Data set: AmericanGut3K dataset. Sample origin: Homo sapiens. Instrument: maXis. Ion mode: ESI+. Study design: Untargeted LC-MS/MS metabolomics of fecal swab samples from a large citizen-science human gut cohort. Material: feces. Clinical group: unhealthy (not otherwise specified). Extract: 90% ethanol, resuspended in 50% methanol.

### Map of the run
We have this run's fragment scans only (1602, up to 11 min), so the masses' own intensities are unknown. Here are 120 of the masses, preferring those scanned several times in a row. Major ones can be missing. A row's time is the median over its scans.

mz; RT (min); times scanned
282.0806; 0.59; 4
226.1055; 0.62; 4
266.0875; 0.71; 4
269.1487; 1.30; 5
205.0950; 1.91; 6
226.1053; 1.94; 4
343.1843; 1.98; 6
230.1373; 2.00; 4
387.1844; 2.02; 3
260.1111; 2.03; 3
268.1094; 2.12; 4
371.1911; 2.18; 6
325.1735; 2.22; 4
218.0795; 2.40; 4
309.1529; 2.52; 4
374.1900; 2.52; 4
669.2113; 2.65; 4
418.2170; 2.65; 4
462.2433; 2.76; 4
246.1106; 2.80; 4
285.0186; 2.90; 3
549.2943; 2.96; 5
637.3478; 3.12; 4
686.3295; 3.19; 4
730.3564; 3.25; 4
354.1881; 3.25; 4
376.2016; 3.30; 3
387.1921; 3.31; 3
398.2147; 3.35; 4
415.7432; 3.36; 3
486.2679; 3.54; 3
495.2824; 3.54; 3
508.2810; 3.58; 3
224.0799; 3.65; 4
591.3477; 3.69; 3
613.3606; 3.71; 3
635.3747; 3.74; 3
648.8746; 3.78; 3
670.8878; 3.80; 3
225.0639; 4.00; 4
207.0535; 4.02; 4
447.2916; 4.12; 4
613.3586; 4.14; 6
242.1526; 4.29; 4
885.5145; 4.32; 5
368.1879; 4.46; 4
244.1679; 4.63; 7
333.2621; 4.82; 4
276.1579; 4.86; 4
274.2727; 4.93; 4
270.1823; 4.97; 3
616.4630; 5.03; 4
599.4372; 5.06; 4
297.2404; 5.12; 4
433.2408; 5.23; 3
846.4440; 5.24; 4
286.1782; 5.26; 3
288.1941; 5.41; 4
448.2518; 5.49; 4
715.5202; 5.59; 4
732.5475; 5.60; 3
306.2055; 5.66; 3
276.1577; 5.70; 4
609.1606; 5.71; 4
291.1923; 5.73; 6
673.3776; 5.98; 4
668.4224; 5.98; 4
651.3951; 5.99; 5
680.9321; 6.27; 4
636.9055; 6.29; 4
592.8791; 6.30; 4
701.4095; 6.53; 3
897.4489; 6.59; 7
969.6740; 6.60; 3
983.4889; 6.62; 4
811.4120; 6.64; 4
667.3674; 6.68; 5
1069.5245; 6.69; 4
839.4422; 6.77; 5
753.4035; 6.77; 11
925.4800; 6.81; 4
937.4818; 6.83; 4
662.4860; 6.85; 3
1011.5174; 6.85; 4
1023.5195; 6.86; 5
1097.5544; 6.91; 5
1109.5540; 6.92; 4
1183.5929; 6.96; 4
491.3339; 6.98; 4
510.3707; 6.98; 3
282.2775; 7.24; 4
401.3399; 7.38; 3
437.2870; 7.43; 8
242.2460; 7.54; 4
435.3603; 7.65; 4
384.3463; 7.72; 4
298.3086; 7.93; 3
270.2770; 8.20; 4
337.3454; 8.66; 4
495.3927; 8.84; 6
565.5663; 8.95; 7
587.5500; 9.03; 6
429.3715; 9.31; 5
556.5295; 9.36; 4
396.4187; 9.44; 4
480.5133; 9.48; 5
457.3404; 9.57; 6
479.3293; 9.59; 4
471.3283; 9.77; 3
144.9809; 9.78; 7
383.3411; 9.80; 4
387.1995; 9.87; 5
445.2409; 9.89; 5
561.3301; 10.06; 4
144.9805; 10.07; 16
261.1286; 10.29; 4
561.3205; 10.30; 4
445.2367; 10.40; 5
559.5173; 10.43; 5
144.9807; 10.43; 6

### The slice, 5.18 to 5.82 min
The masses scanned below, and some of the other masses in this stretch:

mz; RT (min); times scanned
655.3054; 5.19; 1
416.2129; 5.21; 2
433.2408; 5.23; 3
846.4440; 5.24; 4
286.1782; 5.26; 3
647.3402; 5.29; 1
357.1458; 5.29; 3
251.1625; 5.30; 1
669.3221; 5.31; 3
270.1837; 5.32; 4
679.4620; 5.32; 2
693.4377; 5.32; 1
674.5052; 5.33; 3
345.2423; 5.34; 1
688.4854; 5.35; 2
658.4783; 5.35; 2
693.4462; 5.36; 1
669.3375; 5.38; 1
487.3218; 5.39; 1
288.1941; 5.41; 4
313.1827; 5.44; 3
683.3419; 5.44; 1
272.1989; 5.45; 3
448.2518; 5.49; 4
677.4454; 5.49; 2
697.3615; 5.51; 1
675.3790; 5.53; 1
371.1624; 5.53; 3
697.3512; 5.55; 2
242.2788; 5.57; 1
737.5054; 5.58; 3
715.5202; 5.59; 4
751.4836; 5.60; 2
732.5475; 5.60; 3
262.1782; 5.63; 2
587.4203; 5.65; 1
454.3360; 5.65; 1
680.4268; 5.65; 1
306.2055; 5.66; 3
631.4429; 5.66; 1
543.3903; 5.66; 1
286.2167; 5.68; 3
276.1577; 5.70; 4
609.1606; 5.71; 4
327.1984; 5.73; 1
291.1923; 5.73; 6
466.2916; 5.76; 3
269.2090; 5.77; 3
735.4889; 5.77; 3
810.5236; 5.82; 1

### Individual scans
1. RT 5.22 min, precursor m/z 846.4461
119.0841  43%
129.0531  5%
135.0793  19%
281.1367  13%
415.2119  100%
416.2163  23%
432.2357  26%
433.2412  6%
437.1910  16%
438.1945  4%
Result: Ion formula probably C48H64NO12+. Another ion of the same compound would help confirm this. Estimated probability 0.69.
Peak formulas, by exact mass:
  437.1910 C33H25O+
  432.2357 C24H34NO6+
  415.2119 C24H31O6+
  281.1367 C15H21O5+
  135.0793 C9H11O+

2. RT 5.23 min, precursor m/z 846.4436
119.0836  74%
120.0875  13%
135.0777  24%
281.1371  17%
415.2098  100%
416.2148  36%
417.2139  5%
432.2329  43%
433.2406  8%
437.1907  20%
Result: Ion formula probably C48H64NO12+. Another ion of the same compound would help confirm this. Estimated probability 0.74.
Peak formulas, by exact mass:
  437.1907 C33H25O+
  433.2406 C21H37O9+
  432.2329 C31H30NO+
  415.2098 C24H31O6+
  281.1371 C15H21O5+

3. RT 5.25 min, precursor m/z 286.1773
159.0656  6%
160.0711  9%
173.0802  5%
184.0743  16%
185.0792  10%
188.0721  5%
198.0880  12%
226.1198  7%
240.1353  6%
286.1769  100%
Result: Losses from the precursor: C2H6O to 240.1353. No confident formula. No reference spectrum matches.

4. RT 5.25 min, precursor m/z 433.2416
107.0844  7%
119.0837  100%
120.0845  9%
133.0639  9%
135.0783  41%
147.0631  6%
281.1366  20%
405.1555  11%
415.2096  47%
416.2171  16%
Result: Tentative formulas, best first: C20H34N4NaO5+, score 0.14. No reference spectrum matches.

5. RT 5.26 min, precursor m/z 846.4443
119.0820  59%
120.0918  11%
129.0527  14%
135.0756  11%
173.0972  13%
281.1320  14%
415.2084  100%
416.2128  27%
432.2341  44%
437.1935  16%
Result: Ion formula probably C48H64NO12+. Another ion of the same compound would help confirm this. Estimated probability 0.71.
Peak formulas, by exact mass:
  437.1935 C26H29O6+
  432.2341 C21H36O9+•
  415.2084 C24H31O6+
  281.1320 C22H17+

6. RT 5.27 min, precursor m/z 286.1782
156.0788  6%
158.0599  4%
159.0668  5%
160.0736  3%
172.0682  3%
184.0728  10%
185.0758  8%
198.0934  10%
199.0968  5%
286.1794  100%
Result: No confident formula. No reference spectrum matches.

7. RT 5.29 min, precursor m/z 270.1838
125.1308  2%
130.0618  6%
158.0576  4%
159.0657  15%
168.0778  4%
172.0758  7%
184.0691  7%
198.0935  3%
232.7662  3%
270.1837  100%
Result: Ion formula probably C18H24NO+.

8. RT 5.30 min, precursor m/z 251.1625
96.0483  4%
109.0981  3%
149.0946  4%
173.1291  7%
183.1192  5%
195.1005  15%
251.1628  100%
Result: Ion formula probably C15H23O3+. This scan alone may not settle the call.

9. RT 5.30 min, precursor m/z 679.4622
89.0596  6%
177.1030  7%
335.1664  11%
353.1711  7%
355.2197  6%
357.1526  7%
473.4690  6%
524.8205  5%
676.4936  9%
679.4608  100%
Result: Ion formula probably C33H68NaO12+. Another ion of the same compound would help confirm this.

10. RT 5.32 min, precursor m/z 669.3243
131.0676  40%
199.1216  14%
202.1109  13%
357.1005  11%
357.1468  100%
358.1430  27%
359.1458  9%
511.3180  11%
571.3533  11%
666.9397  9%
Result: Ion formula probably C35H50NaO11+. Another ion of the same compound would help confirm this.

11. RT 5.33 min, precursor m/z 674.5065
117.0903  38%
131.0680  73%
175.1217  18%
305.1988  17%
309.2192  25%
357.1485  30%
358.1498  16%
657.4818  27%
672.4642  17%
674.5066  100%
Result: Composition C33H72NO12+; not identified further. This scan alone may not settle the call.

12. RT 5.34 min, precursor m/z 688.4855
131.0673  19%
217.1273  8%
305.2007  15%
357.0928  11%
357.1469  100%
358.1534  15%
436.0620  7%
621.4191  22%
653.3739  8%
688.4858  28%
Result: Ion formula probably C33H70NO13+. This scan alone may not settle the call.

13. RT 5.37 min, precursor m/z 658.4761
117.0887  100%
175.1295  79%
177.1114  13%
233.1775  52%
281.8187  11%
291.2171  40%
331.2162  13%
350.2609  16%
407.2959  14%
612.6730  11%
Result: No confident formula. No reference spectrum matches.

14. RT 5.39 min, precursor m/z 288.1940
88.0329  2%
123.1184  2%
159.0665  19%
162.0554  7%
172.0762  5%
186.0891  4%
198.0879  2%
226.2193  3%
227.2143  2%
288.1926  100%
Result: Tentative formulas, best first: C18H26NO2+, score 0.22. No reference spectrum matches.

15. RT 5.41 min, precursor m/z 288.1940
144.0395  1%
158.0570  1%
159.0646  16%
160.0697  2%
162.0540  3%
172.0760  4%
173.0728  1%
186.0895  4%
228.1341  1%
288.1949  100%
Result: Composition C18H26NO2+; not identified further. This scan alone may not settle the call.

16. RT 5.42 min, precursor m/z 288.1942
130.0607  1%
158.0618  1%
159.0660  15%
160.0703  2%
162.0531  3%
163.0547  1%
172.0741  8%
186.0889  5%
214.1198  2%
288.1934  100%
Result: Composition C18H26NO2+; not identified further. This scan alone may not settle the call.

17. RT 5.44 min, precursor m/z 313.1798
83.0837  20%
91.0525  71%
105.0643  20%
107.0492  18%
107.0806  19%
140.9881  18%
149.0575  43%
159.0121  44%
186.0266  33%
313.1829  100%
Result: Small ions: 107.0806 C3H11N2O2+, 107.0492 C7H7O+. No confident formula. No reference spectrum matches.

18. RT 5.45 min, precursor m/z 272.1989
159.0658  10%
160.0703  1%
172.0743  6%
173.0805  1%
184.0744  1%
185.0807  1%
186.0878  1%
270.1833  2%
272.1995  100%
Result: Ion formula probably C18H26NO+. This scan alone may not settle the call.

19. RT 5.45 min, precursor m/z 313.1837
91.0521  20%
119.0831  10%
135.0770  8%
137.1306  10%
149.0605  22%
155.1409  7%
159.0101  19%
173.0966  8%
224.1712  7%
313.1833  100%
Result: Ion formula probably C17H29O3S+. This scan alone may not settle the call.

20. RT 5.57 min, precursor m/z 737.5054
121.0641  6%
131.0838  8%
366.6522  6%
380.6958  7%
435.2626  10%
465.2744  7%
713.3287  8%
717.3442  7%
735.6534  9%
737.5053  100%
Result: Ion formula probably C36H74NaO13+. Another ion of the same compound would help confirm this.

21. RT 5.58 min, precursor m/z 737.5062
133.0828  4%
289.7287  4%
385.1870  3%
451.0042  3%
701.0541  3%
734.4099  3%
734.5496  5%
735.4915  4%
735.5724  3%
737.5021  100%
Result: Ion formula probably C36H74NaO13+. Another ion of the same compound would help confirm this.

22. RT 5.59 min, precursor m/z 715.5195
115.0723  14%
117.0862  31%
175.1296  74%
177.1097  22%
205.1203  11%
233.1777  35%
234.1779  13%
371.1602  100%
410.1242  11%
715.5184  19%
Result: Composition C36H75O13+; not identified further. This scan alone may not settle the call. Some main peaks are unassigned, so the spectrum may be mixed.

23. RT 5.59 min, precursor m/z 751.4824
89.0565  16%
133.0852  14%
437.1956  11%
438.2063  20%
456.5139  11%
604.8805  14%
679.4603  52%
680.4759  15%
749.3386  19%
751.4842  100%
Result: Ion formula probably C36H72NaO14+. Another ion of the same compound would help confirm this.

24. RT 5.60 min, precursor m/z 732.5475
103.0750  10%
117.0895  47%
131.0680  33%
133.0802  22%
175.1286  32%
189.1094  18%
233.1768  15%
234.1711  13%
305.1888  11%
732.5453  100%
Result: Ion formula probably C36H78NO13+. This scan alone may not settle the call.

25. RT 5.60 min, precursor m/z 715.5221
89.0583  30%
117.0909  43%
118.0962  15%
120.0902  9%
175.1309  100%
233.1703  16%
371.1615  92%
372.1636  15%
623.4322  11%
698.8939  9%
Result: Ion formula probably C36H75O13+.

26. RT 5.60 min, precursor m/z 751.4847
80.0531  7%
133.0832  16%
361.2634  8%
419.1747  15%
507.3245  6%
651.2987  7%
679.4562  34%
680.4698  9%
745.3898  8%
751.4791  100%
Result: No confident formula. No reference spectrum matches.

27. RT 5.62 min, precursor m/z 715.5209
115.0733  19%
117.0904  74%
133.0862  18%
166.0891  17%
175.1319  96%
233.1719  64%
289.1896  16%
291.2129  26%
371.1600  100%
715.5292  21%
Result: Ion formula probably C36H75O13+. This scan alone may not settle the call. Some main peaks are unassigned, so the spectrum may be mixed.

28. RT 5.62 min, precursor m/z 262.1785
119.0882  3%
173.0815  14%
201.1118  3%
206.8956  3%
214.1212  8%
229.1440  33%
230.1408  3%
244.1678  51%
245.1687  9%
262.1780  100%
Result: Ion formula probably C16H24NO2+. This scan alone may not settle the call. Estimated probability 0.83.
Peak formulas, by exact mass:
  262.1780 precursor
  244.1678 C16H22NO+ loss of H2O
  214.1212 C14H16NO+

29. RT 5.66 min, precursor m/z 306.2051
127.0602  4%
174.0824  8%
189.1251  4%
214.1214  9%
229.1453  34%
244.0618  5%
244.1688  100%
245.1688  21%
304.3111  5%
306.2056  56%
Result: C18H28NO3+; most likely C18H27NO3 as [M+H]+. No structure assigned. This scan alone may not settle the call. Estimated probability 0.86.
Possible structures for C18H27NO3 [M+H]+ (probability):
  Droxypropine, CCC(=O)C1(c2ccccc2)CCN(CCOCCO)CC1: 0.31
  something else: 0.69
Peak formulas, by exact mass:
  306.2056 precursor
  244.1688 C16H22NO+ loss of C2H6O2
  229.1453 C15H19NO+•

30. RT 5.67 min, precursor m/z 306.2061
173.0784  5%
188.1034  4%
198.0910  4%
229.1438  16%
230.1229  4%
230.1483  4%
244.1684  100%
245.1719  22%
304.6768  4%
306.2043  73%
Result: C18H28NO3+; most likely C18H27NO3 as [M+H]+. No structure assigned. This scan alone may not settle the call. Estimated probability 0.86.
Possible structures for C18H27NO3 [M+H]+ (probability):
  Droxypropine, CCC(=O)C1(c2ccccc2)CCN(CCOCCO)CC1: 0.31
  something else: 0.69
Peak formulas, by exact mass:
  306.2043 precursor
  244.1684 C16H22NO+ loss of C2H6O2

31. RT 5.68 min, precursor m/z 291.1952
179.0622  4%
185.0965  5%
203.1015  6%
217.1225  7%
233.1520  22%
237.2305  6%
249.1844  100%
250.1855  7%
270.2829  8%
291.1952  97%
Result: Composition C18H27O3+; not identified further. This scan alone may not settle the call. Estimated probability 0.98.
Possible structures for C18H26O3 [M+H]+ (probability):
  Octinoxate, CCCCC(CC)COC(=O)C=Cc1ccc(OC)cc1: 0.23
  COc1cc(C)c(OC(C)=O)c2c1C(C)CCC2C(C)C: 0.03
  something else: 0.74
Peak formulas, by exact mass:
  291.1952 precursor
  249.1844 C16H25O2+ loss of C2H2O
  233.1520 C15H21O2+ loss of C3H6O
  217.1225 C14H17O2+ loss of C4H10O

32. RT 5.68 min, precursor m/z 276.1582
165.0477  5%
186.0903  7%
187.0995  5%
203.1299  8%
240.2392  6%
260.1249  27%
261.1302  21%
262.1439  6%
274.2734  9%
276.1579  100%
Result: Ion formula probably C16H22NO3+. This scan alone may not settle the call.

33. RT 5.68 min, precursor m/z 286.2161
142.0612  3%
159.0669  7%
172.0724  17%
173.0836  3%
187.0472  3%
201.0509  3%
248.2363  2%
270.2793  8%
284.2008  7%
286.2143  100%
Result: Ion formula probably C19H28NO+.

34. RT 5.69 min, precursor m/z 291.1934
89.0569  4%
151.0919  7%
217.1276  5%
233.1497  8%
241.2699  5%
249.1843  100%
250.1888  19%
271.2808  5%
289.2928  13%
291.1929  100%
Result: Composition C18H27O3+; not identified further. This scan alone may not settle the call. Estimated probability 0.94.
Possible structures for C18H26O3 [M+H]+ (probability):
  Octinoxate, CCCCC(CC)COC(=O)C=Cc1ccc(OC)cc1: 0.21
  COc1cc(C)c(OC(C)=O)c2c1C(C)CCC2C(C)C: 0.03
  something else: 0.76
Peak formulas, by exact mass:
  291.1929 precursor
  249.1843 C16H25O2+ loss of C2H2O

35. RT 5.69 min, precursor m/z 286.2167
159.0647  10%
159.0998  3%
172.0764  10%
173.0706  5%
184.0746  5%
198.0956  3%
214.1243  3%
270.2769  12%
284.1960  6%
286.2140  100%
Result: No confident formula. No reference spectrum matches.

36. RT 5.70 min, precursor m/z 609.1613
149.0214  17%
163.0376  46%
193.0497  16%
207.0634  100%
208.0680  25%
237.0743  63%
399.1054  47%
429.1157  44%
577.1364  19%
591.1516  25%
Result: C31H29O13+; most likely C31H28O13 as [M+H]+. No structure assigned. Estimated probability 0.94.
Peak formulas, by exact mass:
  591.1516 C31H27O12+ loss of H2O
  577.1364 C30H25O12+ loss of CH4O
  429.1157 C22H21O9+
  399.1054 C21H19O8+
  237.0743 C12H13O5+
  193.0497 C10H9O4+
  163.0376 C9H7O3+

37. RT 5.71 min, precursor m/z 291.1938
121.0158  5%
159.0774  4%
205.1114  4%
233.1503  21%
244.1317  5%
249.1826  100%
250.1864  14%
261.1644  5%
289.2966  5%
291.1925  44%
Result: Composition C18H27O3+; not identified further. This scan alone may not settle the call.

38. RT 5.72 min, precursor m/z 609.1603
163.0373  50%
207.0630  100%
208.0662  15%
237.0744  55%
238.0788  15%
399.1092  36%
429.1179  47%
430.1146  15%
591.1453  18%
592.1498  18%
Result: Composition C31H29O13+; not identified further. This scan alone may not settle the call.

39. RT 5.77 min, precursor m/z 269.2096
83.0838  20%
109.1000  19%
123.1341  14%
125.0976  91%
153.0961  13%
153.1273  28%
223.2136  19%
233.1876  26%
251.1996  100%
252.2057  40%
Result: Composition C16H29O3+; not identified further. This scan alone may not settle the call. Some main peaks are unassigned, so the spectrum may be mixed.

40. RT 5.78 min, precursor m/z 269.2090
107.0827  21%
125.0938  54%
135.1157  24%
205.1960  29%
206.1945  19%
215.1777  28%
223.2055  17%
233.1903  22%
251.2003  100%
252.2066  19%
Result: Composition C16H29O3+; not identified further. This scan alone may not settle the call.

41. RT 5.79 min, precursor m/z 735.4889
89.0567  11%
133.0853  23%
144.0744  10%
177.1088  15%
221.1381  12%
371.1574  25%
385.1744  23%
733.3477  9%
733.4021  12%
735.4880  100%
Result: No confident formula. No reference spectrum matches.

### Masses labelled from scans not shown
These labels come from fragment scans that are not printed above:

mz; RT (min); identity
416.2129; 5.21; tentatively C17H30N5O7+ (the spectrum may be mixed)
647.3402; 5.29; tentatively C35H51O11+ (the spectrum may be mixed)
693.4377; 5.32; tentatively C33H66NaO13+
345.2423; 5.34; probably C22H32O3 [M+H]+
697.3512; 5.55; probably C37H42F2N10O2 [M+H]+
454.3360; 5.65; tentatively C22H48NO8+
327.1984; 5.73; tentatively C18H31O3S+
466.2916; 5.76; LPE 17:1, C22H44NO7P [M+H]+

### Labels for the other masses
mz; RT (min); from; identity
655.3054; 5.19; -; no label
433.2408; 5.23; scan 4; no label
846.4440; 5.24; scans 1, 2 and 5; tentatively C48H64NO12+
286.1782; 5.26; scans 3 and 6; no label
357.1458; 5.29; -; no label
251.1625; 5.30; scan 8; tentatively C15H23O3+
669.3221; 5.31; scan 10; tentatively C35H50NaO11+
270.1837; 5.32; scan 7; tentatively C18H24NO+
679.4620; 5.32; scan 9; tentatively C33H68NaO12+
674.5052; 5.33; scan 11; probably C33H72NO12+
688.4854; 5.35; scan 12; tentatively C33H70NO13+
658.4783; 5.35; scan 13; no label
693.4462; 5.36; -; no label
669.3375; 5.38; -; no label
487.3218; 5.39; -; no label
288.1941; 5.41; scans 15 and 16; probably C18H26NO2+
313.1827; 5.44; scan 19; tentatively C17H29O3S+
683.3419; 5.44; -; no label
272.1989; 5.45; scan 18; tentatively C18H26NO+
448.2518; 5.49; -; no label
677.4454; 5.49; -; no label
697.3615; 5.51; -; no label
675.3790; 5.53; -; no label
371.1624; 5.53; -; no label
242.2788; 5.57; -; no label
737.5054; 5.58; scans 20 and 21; tentatively C36H74NaO13+
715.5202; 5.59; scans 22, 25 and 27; probably C36H75O13+ (the spectrum may be mixed)
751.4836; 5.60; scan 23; tentatively C36H72NaO14+
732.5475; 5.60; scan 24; tentatively C36H78NO13+
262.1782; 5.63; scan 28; tentatively C16H24NO2+
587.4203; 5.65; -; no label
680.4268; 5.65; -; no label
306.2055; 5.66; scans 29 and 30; probably C18H27NO3 [M+H]+
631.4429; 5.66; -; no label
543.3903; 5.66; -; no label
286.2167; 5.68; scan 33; tentatively C19H28NO+
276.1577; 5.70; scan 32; tentatively C16H22NO3+
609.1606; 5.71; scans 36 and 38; probably C31H28O13 [M+H]+
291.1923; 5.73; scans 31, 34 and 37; probably C18H27O3+
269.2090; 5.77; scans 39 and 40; probably C16H29O3+ (the spectrum may be mixed)
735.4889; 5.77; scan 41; no label
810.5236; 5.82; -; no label